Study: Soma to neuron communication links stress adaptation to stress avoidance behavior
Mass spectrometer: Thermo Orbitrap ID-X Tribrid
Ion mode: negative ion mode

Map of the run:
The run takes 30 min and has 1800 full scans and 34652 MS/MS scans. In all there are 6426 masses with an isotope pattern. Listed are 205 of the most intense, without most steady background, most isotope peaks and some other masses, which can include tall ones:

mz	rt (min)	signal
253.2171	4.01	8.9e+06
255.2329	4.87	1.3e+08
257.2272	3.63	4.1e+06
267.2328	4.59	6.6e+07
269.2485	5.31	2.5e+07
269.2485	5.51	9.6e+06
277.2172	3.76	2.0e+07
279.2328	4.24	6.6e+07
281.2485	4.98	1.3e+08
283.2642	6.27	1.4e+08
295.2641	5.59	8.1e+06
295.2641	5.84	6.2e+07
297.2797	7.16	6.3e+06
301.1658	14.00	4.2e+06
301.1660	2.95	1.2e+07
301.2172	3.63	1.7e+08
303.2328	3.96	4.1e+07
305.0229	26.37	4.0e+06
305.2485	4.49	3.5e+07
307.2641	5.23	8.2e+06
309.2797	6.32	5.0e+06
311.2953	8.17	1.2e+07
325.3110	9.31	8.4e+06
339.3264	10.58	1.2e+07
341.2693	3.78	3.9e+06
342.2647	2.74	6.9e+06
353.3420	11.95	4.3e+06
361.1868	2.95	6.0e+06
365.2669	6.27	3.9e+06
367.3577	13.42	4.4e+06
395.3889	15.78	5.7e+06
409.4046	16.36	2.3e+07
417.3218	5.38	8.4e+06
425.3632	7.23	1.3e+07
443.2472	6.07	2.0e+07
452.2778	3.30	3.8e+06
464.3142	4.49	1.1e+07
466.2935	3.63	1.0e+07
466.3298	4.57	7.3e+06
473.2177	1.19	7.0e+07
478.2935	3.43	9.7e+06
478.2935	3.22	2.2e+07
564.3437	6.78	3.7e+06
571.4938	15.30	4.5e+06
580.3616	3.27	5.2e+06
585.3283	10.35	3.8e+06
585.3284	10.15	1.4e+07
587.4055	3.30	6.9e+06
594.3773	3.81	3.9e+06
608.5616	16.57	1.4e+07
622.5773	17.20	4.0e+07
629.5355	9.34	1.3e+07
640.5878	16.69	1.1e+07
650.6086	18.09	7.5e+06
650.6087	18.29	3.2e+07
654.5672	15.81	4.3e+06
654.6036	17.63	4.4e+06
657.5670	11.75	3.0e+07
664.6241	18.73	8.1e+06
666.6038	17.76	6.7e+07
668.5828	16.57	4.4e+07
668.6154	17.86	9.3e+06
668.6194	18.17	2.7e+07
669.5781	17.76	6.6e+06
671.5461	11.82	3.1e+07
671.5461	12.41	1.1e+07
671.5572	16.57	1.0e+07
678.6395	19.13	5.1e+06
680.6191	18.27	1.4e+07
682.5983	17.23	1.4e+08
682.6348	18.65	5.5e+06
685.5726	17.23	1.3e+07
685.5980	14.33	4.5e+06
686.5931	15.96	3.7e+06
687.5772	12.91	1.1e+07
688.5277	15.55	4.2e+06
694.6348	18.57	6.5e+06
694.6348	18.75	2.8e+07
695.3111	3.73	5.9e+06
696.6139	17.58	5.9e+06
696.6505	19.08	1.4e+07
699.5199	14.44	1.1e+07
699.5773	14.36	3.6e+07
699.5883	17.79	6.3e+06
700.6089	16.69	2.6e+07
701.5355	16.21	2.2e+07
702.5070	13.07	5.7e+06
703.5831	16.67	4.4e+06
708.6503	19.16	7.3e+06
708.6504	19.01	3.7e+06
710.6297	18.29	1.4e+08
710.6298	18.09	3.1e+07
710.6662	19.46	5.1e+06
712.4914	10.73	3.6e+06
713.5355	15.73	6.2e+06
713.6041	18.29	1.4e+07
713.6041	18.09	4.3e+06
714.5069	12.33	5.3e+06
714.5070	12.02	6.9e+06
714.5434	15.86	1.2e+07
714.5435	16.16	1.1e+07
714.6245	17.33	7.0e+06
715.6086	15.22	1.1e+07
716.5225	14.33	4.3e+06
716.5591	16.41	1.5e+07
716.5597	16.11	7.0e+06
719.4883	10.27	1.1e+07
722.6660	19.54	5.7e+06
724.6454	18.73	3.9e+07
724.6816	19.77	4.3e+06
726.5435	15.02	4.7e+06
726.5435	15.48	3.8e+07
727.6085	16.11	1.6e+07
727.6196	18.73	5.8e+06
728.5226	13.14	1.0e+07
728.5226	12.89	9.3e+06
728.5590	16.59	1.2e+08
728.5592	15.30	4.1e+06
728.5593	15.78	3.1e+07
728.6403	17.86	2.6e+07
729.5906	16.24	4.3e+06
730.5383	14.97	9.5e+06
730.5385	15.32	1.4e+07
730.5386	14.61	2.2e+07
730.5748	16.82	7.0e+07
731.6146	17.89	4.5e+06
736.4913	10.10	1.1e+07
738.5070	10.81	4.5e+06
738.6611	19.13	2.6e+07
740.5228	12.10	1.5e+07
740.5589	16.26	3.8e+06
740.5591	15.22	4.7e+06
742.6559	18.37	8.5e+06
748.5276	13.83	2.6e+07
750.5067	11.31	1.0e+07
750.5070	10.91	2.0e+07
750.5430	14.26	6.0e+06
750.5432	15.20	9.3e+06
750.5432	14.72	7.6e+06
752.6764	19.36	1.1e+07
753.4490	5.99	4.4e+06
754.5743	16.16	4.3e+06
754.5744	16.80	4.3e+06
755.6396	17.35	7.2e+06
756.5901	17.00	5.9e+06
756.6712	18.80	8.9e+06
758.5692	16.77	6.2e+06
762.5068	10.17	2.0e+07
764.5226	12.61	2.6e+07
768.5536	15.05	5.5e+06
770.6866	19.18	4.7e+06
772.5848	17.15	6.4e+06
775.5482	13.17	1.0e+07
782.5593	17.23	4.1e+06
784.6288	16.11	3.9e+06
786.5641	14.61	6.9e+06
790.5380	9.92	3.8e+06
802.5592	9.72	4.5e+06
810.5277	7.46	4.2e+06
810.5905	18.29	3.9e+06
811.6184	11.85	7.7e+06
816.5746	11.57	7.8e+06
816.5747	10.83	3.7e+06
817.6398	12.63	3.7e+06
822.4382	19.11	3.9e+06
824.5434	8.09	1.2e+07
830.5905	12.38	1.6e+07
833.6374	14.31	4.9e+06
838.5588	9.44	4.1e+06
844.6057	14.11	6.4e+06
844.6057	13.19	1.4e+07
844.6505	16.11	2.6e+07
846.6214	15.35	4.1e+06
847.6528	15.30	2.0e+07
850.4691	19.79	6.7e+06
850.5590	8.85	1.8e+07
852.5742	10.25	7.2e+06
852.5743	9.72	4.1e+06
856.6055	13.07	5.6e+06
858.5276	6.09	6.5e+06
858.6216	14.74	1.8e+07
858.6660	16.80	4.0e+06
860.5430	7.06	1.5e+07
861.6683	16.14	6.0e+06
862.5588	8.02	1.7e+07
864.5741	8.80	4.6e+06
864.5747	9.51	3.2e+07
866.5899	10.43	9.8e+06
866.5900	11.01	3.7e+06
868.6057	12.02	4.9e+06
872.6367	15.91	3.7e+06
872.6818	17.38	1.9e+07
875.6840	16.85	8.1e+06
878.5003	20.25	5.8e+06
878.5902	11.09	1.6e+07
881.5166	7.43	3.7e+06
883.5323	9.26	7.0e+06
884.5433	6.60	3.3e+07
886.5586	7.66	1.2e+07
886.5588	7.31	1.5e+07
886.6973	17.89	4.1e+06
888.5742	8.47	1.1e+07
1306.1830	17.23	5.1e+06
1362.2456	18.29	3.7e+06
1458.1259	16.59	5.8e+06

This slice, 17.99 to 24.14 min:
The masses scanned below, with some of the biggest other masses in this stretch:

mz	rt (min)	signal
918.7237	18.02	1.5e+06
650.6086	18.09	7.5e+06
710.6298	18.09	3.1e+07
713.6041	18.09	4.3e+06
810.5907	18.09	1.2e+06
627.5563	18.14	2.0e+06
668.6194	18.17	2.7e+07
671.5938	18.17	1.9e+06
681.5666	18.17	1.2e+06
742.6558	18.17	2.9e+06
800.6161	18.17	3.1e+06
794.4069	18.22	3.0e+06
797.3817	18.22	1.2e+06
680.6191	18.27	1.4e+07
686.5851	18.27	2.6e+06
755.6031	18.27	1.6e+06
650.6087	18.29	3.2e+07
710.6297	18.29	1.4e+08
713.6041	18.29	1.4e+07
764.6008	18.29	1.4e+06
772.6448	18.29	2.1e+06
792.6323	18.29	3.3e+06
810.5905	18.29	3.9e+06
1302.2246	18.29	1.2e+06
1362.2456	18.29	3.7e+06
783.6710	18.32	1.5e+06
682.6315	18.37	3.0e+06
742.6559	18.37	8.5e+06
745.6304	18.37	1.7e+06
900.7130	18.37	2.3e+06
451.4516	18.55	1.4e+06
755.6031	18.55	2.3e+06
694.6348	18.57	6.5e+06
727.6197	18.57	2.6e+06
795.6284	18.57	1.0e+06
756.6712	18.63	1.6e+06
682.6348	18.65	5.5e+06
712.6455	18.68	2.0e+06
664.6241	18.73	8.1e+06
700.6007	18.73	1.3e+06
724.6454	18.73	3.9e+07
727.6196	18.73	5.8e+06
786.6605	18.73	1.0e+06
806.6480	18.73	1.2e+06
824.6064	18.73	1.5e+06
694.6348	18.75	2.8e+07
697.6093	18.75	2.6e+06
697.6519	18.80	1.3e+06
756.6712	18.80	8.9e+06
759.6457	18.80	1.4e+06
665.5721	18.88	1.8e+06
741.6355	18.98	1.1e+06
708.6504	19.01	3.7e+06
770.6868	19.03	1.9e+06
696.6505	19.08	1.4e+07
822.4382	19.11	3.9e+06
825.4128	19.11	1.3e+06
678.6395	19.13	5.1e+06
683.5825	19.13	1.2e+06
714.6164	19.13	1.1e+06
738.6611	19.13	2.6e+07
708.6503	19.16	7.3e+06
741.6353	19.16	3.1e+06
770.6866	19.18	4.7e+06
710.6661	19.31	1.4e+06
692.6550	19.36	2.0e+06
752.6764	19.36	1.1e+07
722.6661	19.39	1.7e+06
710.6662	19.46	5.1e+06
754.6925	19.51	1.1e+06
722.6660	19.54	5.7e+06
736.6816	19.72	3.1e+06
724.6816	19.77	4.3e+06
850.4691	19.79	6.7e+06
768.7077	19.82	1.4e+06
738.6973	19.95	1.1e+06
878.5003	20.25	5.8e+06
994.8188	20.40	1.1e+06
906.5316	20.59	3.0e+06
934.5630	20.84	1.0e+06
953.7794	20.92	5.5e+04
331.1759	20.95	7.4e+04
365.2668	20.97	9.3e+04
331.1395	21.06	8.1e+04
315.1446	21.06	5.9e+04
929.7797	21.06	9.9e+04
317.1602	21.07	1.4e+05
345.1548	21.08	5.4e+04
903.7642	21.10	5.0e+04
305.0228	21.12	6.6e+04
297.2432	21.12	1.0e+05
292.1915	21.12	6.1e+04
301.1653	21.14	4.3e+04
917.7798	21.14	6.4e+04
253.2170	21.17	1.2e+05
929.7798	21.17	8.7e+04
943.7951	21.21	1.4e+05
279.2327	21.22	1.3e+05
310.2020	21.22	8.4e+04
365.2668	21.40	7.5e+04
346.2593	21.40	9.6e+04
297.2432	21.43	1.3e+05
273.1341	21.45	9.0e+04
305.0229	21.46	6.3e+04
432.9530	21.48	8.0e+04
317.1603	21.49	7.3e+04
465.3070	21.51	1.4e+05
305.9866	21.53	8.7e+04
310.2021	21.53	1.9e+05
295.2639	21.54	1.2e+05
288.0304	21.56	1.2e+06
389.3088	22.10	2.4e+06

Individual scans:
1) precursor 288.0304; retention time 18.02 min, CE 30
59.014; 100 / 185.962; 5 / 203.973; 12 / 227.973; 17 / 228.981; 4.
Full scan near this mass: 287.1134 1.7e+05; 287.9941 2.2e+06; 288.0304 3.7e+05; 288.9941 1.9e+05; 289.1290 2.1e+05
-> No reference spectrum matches. Tentative formulas, best first: C7H15NO7PS- 0.11. The spectrum may be mixed.

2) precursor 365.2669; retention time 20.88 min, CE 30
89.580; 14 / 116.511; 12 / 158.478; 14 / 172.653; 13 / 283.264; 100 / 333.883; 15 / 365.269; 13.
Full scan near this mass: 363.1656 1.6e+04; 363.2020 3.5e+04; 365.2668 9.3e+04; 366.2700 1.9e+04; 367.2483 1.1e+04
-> Ion formula probably C20H38NaO4-. Another ion of the same compound would help confirm this. (p = 0.82).
Fragment ions:
  m/z 283.264 C18H35O2- (loss of C2H3NaO2)
  m/z 365.269 precursor

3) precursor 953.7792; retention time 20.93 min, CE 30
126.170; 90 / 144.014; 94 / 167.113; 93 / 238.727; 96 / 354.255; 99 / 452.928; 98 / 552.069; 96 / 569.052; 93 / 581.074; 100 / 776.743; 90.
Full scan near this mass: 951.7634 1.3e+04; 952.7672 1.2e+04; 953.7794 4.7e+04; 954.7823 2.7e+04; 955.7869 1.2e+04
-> Ion formula probably C60H105O8-. Some main peaks are unassigned, so the spectrum may be mixed.

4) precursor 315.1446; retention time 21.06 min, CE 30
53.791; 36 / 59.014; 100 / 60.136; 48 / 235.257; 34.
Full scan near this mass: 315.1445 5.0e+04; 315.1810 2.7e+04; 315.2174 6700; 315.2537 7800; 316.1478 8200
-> Ion formula probably C15H23O7-. Another ion of the same compound would help confirm this. Some main peaks are unassigned, so the spectrum may be mixed.

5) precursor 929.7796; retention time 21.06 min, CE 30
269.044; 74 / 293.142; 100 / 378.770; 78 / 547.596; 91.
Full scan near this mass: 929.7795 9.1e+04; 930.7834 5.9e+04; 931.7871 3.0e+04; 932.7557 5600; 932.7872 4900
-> Ion formula probably C58H105O8-.

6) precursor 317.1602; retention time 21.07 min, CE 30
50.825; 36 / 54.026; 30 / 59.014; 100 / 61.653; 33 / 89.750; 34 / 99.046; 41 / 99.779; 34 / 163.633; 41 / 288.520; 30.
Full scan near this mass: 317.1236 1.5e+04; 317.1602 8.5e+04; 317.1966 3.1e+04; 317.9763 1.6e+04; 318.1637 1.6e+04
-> Ion formula probably C15H25O7-. Some main peaks are unassigned, so the spectrum may be mixed.

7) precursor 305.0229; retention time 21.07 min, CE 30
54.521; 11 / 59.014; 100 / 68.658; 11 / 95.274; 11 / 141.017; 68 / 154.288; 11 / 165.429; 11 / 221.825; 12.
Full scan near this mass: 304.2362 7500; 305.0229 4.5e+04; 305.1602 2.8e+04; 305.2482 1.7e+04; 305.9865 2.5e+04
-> Likely salt cluster ion: C8H12O8Na3-. This scan alone may not settle the call. (p = 0.94) The spectrum may be mixed.

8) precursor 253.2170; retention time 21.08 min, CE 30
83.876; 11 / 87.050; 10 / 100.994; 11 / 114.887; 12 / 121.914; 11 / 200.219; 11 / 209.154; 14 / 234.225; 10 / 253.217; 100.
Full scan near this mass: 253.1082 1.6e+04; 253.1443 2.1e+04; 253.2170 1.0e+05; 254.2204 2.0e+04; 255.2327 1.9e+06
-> Ion formula probably C16H29O2-.

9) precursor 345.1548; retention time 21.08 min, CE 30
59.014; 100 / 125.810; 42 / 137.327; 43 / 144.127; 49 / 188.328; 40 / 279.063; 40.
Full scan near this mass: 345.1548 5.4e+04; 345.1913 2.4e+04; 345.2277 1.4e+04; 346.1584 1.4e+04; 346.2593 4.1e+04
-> The ion is C16H25O8-. This scan alone may not settle the call. Some main peaks are unassigned, so the spectrum may be mixed.

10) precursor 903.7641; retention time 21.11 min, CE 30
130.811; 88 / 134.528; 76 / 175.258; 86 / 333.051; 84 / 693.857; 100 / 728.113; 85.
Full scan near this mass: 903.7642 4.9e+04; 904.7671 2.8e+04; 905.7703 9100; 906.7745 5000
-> Ion formula probably C56H103O8-. Some main peaks are unassigned, so the spectrum may be mixed.

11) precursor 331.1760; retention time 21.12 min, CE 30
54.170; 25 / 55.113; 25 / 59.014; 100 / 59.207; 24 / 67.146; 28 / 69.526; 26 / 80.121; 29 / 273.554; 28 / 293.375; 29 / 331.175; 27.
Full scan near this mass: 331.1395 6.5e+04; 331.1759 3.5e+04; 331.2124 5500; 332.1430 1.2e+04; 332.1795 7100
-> Ion formula probably C16H27O7-. This scan alone may not settle the call. Some main peaks are unassigned, so the spectrum may be mixed. The spectrum may be mixed.

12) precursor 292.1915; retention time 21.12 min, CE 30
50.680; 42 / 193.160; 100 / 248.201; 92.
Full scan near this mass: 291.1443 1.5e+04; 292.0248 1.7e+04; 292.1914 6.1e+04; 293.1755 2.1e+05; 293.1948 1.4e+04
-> The ion is C17H26NO3-.

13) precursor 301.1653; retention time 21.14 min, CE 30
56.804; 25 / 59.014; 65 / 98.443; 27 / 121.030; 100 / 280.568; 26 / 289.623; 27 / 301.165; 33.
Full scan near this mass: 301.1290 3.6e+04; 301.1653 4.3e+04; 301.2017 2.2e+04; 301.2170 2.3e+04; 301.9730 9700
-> Ion formula probably C15H25O6-. (p = 0.62) The spectrum may be mixed.
Fragment ions:
  m/z 59.014 C2H3O2-
  m/z 121.030 C7H5O2-
  m/z 301.165 precursor

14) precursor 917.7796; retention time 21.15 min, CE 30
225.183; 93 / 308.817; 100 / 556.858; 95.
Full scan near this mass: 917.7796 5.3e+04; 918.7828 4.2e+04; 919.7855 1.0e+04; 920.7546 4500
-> Ion formula probably C57H105O8-. Some main peaks are unassigned, so the spectrum may be mixed.

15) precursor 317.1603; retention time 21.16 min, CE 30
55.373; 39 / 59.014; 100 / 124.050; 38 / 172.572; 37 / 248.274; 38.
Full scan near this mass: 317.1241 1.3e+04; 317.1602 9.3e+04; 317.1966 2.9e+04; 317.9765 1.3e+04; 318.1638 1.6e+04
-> The ion is C15H25O7-. This scan alone may not settle the call. Some main peaks are unassigned, so the spectrum may be mixed.

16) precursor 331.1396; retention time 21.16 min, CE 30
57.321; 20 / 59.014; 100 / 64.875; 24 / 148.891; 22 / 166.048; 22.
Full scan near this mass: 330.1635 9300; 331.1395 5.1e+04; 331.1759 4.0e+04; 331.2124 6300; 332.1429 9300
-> Ion formula probably C15H23O8-. (p = 0.72).
Fragment ions:
  m/z 59.014 C2H3O2-

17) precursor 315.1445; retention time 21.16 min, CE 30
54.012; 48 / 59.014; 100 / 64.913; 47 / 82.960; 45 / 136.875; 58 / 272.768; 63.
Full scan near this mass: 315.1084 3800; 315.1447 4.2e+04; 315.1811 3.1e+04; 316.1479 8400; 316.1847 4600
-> Ion formula probably C15H23O7-. Another ion of the same compound would help confirm this. Some main peaks are unassigned, so the spectrum may be mixed. The spectrum may be mixed.

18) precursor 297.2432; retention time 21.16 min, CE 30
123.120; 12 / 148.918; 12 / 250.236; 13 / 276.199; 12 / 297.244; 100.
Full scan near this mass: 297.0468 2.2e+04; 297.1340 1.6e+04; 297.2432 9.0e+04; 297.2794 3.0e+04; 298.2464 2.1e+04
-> The ion is C18H33O3-. This scan alone may not settle the call. The spectrum may be mixed.

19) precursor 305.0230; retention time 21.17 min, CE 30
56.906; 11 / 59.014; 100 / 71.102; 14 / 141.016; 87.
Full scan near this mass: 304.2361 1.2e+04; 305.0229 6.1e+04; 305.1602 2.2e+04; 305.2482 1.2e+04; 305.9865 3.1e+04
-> Likely salt cluster ion: C8H12O8Na3-. (p = 0.96)

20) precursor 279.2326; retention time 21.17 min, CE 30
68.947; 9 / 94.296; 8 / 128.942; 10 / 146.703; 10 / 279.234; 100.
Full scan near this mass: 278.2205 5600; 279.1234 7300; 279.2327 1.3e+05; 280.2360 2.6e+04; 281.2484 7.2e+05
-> The ion is C18H31O2-. This scan alone may not settle the call.

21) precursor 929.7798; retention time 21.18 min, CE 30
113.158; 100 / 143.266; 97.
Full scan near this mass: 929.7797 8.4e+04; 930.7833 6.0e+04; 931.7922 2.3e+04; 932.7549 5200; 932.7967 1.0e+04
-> Ion formula probably C58H105O8-. This scan alone may not settle the call. Some main peaks are unassigned, so the spectrum may be mixed.

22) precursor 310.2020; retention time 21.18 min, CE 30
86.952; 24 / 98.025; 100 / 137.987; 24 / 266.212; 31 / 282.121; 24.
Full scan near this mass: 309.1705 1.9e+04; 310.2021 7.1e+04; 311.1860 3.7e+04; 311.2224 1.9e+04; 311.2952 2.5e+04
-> Ion formula probably C17H28NO4-. (p = 0.69).
Fragment ions:
  m/z 98.025 C4H4NO2-
  m/z 266.212 C16H28NO2- (loss of CO2)

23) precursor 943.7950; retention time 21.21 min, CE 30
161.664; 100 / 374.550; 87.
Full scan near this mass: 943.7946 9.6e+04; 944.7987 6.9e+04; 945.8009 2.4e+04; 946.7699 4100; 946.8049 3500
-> Ion formula probably C59H107O8-. This scan alone may not settle the call. Some main peaks are unassigned, so the spectrum may be mixed.

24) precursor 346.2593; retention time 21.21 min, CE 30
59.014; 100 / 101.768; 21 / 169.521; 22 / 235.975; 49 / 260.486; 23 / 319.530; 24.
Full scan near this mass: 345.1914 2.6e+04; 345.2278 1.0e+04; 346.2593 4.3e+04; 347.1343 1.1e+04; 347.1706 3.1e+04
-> Ion formula probably C18H36NO5-. Some main peaks are unassigned, so the spectrum may be mixed.

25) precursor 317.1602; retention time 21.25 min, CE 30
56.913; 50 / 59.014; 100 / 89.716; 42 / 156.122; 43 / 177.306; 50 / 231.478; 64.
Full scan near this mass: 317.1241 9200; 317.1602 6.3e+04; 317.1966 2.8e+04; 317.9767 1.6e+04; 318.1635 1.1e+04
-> The ion is C15H25O7-. This scan alone may not settle the call. Some main peaks are unassigned, so the spectrum may be mixed.

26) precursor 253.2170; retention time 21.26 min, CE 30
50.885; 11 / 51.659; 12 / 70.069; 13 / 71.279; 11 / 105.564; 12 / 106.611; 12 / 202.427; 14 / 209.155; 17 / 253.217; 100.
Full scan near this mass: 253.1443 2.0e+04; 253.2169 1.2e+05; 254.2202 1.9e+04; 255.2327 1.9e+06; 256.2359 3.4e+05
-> The ion is C16H29O2-. This scan alone may not settle the call.

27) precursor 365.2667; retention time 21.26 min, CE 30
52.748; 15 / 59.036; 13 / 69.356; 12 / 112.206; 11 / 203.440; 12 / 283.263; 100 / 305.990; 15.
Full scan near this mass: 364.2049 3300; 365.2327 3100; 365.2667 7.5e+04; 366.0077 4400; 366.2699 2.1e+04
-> Ion formula probably C20H38NaO4-. Another ion of the same compound would help confirm this. (p = 0.70).
Fragment ions:
  m/z 283.263 C18H35O2- (loss of C2H3NaO2)

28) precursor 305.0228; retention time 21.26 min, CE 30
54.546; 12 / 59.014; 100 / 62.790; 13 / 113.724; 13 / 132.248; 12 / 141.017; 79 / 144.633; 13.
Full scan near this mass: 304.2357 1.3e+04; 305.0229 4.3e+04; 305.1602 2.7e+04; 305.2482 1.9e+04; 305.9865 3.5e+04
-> Likely salt cluster ion: C8H12O8Na3-. (p = 0.97) The spectrum may be mixed.

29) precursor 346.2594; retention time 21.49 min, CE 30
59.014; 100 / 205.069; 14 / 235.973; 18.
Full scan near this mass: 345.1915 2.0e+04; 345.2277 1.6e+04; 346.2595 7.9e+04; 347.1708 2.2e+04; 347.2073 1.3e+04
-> The ion is C18H36NO5-. (p = 0.96).
Fragment ions:
  m/z 59.014 C2H3O2-

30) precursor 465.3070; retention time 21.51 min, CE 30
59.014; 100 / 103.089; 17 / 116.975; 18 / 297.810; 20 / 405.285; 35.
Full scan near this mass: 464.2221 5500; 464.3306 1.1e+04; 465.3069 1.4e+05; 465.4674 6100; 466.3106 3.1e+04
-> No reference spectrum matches. Tentative formulas, best first: C23H45O9- 0.26.

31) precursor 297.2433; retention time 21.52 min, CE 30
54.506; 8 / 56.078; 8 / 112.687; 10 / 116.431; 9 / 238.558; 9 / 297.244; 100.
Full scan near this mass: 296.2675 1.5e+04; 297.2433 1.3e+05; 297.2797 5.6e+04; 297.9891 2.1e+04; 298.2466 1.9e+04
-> The ion is C18H33O3-. This scan alone may not settle the call.

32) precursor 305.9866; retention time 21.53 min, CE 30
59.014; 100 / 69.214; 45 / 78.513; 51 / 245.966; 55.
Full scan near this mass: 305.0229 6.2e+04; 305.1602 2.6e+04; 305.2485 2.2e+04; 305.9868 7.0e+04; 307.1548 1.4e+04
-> Reads as inorganic or metal-containing ion. This scan alone may not settle the call. (p = 0.78)

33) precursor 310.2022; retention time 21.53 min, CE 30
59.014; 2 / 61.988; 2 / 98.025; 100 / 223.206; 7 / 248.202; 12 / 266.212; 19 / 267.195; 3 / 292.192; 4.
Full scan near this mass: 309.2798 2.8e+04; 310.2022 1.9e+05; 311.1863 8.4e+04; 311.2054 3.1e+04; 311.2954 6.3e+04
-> Ion C17H28NO4-, likely [M-H]- of C17H29NO4; structure open. (p = 0.86).
Fragment ions:
  m/z 98.025 C4H4NO2-
  m/z 223.206 C15H27O- (loss of C2HNO3)
  m/z 248.202 C16H26NO- (loss of CH2O3)
  m/z 266.212 C16H28NO2- (loss of CO2)

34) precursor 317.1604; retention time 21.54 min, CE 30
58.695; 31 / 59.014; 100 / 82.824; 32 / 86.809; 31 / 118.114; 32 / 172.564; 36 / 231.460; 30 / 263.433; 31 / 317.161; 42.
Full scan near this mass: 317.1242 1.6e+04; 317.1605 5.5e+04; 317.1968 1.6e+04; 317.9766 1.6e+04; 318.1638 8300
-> Ion formula probably C15H25O7-. This scan alone may not settle the call. Some main peaks are unassigned, so the spectrum may be mixed.

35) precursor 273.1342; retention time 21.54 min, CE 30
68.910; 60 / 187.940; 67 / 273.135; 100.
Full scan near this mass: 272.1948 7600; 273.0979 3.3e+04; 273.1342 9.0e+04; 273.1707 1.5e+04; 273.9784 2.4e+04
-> Ion formula probably C13H21O6-. This scan alone may not settle the call.

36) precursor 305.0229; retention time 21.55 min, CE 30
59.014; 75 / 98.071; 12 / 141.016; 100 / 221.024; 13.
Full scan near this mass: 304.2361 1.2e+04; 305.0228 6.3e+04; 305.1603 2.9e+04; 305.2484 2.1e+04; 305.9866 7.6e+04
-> Likely salt cluster ion: C8H12O8Na3-. This scan alone may not settle the call. (p = 0.95) The spectrum may be mixed.

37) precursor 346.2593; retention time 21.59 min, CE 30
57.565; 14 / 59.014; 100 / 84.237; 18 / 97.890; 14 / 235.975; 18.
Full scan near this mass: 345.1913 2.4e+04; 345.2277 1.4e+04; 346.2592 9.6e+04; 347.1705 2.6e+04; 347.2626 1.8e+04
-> The ion is C18H36NO5-. (p = 0.96).
Fragment ions:
  m/z 59.014 C2H3O2-

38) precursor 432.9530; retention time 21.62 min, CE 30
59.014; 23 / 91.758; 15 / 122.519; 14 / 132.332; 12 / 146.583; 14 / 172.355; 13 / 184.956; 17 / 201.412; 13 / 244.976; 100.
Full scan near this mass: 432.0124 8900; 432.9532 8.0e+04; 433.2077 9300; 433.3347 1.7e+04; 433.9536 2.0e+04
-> Reads as inorganic or metal-containing ion. (p = 0.80)

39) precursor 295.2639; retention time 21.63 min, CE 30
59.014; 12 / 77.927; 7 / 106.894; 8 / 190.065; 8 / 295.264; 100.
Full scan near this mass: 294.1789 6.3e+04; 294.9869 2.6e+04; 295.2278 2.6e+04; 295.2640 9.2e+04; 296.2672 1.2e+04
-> The ion is C19H35O2-. This scan alone may not settle the call.

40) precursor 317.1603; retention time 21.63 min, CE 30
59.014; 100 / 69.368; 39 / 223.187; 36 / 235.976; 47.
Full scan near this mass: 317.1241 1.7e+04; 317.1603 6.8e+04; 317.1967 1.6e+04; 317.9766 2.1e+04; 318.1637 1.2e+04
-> Ion formula probably C15H25O7-. This scan alone may not settle the call. Some main peaks are unassigned, so the spectrum may be mixed.

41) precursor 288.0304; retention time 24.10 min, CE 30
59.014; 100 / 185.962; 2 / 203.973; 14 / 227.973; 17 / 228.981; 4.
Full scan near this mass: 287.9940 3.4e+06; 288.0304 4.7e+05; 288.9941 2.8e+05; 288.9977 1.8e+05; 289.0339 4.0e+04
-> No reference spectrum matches. Tentative formulas, best first: C7H15NO7PS- 0.14. The spectrum may be mixed.

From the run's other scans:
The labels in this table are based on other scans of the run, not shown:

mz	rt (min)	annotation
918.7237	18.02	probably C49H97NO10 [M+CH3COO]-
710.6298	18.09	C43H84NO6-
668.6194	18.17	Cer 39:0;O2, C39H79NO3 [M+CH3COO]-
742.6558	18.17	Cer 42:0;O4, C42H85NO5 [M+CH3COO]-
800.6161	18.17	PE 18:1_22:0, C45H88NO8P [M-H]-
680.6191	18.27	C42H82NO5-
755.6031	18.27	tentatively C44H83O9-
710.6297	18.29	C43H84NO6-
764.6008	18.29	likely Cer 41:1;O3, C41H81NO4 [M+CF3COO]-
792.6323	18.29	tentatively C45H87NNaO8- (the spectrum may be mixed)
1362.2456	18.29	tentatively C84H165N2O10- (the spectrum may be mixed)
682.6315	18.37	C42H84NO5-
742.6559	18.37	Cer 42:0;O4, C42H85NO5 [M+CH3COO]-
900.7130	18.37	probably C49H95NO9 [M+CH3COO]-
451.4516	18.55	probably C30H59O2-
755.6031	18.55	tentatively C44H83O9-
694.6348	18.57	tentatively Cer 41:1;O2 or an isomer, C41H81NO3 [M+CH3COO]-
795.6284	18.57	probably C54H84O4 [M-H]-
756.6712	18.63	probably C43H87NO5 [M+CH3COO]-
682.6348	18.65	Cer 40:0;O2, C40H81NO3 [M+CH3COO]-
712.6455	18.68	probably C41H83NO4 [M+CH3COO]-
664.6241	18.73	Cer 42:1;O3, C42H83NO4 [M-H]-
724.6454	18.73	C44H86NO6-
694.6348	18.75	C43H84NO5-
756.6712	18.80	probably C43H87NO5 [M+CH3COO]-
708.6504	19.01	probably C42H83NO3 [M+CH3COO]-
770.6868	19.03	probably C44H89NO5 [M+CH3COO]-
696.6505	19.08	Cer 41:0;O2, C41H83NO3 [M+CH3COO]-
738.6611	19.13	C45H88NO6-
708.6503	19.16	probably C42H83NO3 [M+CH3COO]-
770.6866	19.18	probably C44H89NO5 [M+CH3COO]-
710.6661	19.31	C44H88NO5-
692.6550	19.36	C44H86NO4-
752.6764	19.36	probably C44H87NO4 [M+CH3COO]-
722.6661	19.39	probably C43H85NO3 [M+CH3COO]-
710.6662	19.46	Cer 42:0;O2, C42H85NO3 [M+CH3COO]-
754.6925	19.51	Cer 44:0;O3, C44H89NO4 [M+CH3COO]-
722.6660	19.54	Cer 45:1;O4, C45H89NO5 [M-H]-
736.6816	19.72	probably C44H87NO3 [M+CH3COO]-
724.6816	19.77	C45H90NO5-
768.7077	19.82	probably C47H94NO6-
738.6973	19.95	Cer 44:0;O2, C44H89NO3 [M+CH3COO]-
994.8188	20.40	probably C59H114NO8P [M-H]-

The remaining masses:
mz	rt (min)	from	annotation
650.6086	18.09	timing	probably [M-H]- of the molecule that gives 710.6298 (C41H81NO4)
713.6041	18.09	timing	probably [M+NO3]- of the molecule that gives 710.6298 (C41H81NO4)
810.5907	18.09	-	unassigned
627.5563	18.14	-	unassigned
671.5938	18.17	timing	probably [M+NO3]- of the molecule that gives 668.6194 (Cer 39:0;O2)
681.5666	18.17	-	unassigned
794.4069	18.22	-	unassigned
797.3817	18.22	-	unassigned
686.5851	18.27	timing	probably [M+Cl]- of the molecule that gives 764.6008 (likely Cer 41:1;O3)
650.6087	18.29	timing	probably [M-H]- of the molecule that gives 764.6008 (likely Cer 41:1;O3)
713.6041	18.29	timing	probably [M+NO3]- of the molecule that gives 764.6008 (likely Cer 41:1;O3)
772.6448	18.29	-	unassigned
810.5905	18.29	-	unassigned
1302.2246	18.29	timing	probably [2M-H]- of the molecule that gives 764.6008 (likely Cer 41:1;O3)
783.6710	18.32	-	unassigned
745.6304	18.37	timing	probably [M+NO3]- of the molecule that gives 742.6559 (Cer 42:0;O4)
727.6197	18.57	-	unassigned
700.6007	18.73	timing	probably [M+Cl]- of the molecule that gives 664.6241 (Cer 42:1;O3)
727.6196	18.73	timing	probably [M+NO3]- of the molecule that gives 664.6241 (Cer 42:1;O3)
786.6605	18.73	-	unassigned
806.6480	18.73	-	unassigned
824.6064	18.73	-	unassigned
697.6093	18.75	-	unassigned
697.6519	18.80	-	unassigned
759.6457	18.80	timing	probably [M+NO3]- of the molecule that gives 756.6712 (C43H87NO5)
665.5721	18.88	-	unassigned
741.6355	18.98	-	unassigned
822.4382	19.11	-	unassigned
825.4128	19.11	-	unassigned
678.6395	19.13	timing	probably [M-H]- of the molecule that gives 738.6611 (C43H85NO4)
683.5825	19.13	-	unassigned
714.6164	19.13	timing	probably [M+Cl]- of the molecule that gives 738.6611 (C43H85NO4)
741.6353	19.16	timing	probably [M+NO3]- of the molecule that gives 738.6611 (C43H85NO4)
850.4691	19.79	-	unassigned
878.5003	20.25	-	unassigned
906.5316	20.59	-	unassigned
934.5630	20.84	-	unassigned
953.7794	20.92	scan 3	tentatively C60H105O8- (the spectrum may be mixed)
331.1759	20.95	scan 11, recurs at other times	tentatively C16H27O7- (the spectrum may be mixed) (perhaps background, or a peak's tail)
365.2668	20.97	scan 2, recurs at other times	tentatively C20H38NaO4- (perhaps background, or a peak's tail)
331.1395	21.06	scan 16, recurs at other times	tentatively C15H23O8- (perhaps background, or a peak's tail)
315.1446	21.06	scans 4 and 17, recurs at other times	tentatively C15H23O7- (the spectrum may be mixed) (perhaps background, or a peak's tail)
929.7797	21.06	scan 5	tentatively C58H105O8-
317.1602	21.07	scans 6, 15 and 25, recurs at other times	tentatively C15H25O7- (the spectrum may be mixed) (perhaps background, or a peak's tail)
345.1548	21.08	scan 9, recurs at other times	probably C16H25O8- (the spectrum may be mixed) (perhaps background, or a peak's tail)
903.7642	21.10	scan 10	tentatively C56H103O8- (the spectrum may be mixed)
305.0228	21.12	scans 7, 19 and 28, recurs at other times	probably a salt cluster ion (perhaps background, or a peak's tail)
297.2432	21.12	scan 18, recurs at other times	probably C18H33O3- (the spectrum may be mixed) (perhaps background, or a peak's tail)
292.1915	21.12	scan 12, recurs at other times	probably C17H26NO3- (perhaps background, or a peak's tail)
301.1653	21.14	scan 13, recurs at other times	tentatively C15H25O6- (the spectrum may be mixed) (perhaps background, or a peak's tail)
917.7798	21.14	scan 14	tentatively C57H105O8- (the spectrum may be mixed)
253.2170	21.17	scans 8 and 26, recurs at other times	tentatively C16H29O2- (perhaps background, or a peak's tail)
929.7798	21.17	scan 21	tentatively C58H105O8- (the spectrum may be mixed)
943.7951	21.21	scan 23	tentatively C59H107O8- (the spectrum may be mixed)
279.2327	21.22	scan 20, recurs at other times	probably C18H31O2- (perhaps background, or a peak's tail)
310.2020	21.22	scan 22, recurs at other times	tentatively C17H28NO4- (perhaps background, or a peak's tail)
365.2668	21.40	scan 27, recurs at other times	tentatively C20H38NaO4- (perhaps background, or a peak's tail)
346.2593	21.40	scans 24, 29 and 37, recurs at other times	tentatively C18H36NO5- (the spectrum may be mixed) (perhaps background, or a peak's tail)
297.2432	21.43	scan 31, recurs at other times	probably C18H33O3- (perhaps background, or a peak's tail)
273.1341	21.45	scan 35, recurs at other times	tentatively C13H21O6- (perhaps background, or a peak's tail)
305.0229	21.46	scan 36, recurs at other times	probably a salt cluster ion (perhaps background, or a peak's tail)
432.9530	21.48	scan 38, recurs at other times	probably an inorganic or metal-containing ion (perhaps background, or a peak's tail)
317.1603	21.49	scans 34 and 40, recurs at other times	tentatively C15H25O7- (the spectrum may be mixed) (perhaps background, or a peak's tail)
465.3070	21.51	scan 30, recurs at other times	unassigned (perhaps background, or a peak's tail)
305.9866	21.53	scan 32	probably an inorganic or metal-containing ion
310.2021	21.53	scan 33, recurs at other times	probably C17H29NO4 [M-H]- (perhaps background, or a peak's tail)
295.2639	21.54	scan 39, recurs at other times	probably C19H35O2- (perhaps background, or a peak's tail)
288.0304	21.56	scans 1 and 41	unassigned
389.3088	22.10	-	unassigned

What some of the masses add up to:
- At 18.09 min, 3 masses probably come from one molecule, C41H81NO4: 710.6298 [M+CH3COO]-, 650.6086 [M-H]- and 713.6041 [M+NO3]-.
- At 18.17 min, 2 masses probably come from one molecule, Cer 39:0;O2 (C39H79NO3): 668.6194 [M+CH3COO]- and 671.5938 [M+NO3]-.
- At 18.29 min, 5 masses probably come from one molecule, likely Cer 41:1;O3 (C41H81NO4): 764.6008 [M+CF3COO]-, 650.6087 [M-H]-, 686.5851 [M+Cl]-, 713.6041 [M+NO3]- and 1302.2246 [2M-H]-.
- At 18.37 min, 2 masses probably come from one molecule, Cer 42:0;O4 (C42H85NO5): 742.6559 [M+CH3COO]- and 745.6304 [M+NO3]-.
- At 18.73 min, 3 masses probably come from one molecule, Cer 42:1;O3 (C42H83NO4): 664.6241 [M-H]-, 700.6007 [M+Cl]- and 727.6196 [M+NO3]-.
- At 18.80 min, 2 masses probably come from one molecule, C43H87NO5: 756.6712 [M+CH3COO]- and 759.6457 [M+NO3]-.
- At 19.13 min, 4 masses probably come from one molecule, C43H85NO4: 738.6611 [M+CH3COO]-, 678.6395 [M-H]-, 714.6164 [M+Cl]- and 741.6353 [M+NO3]-.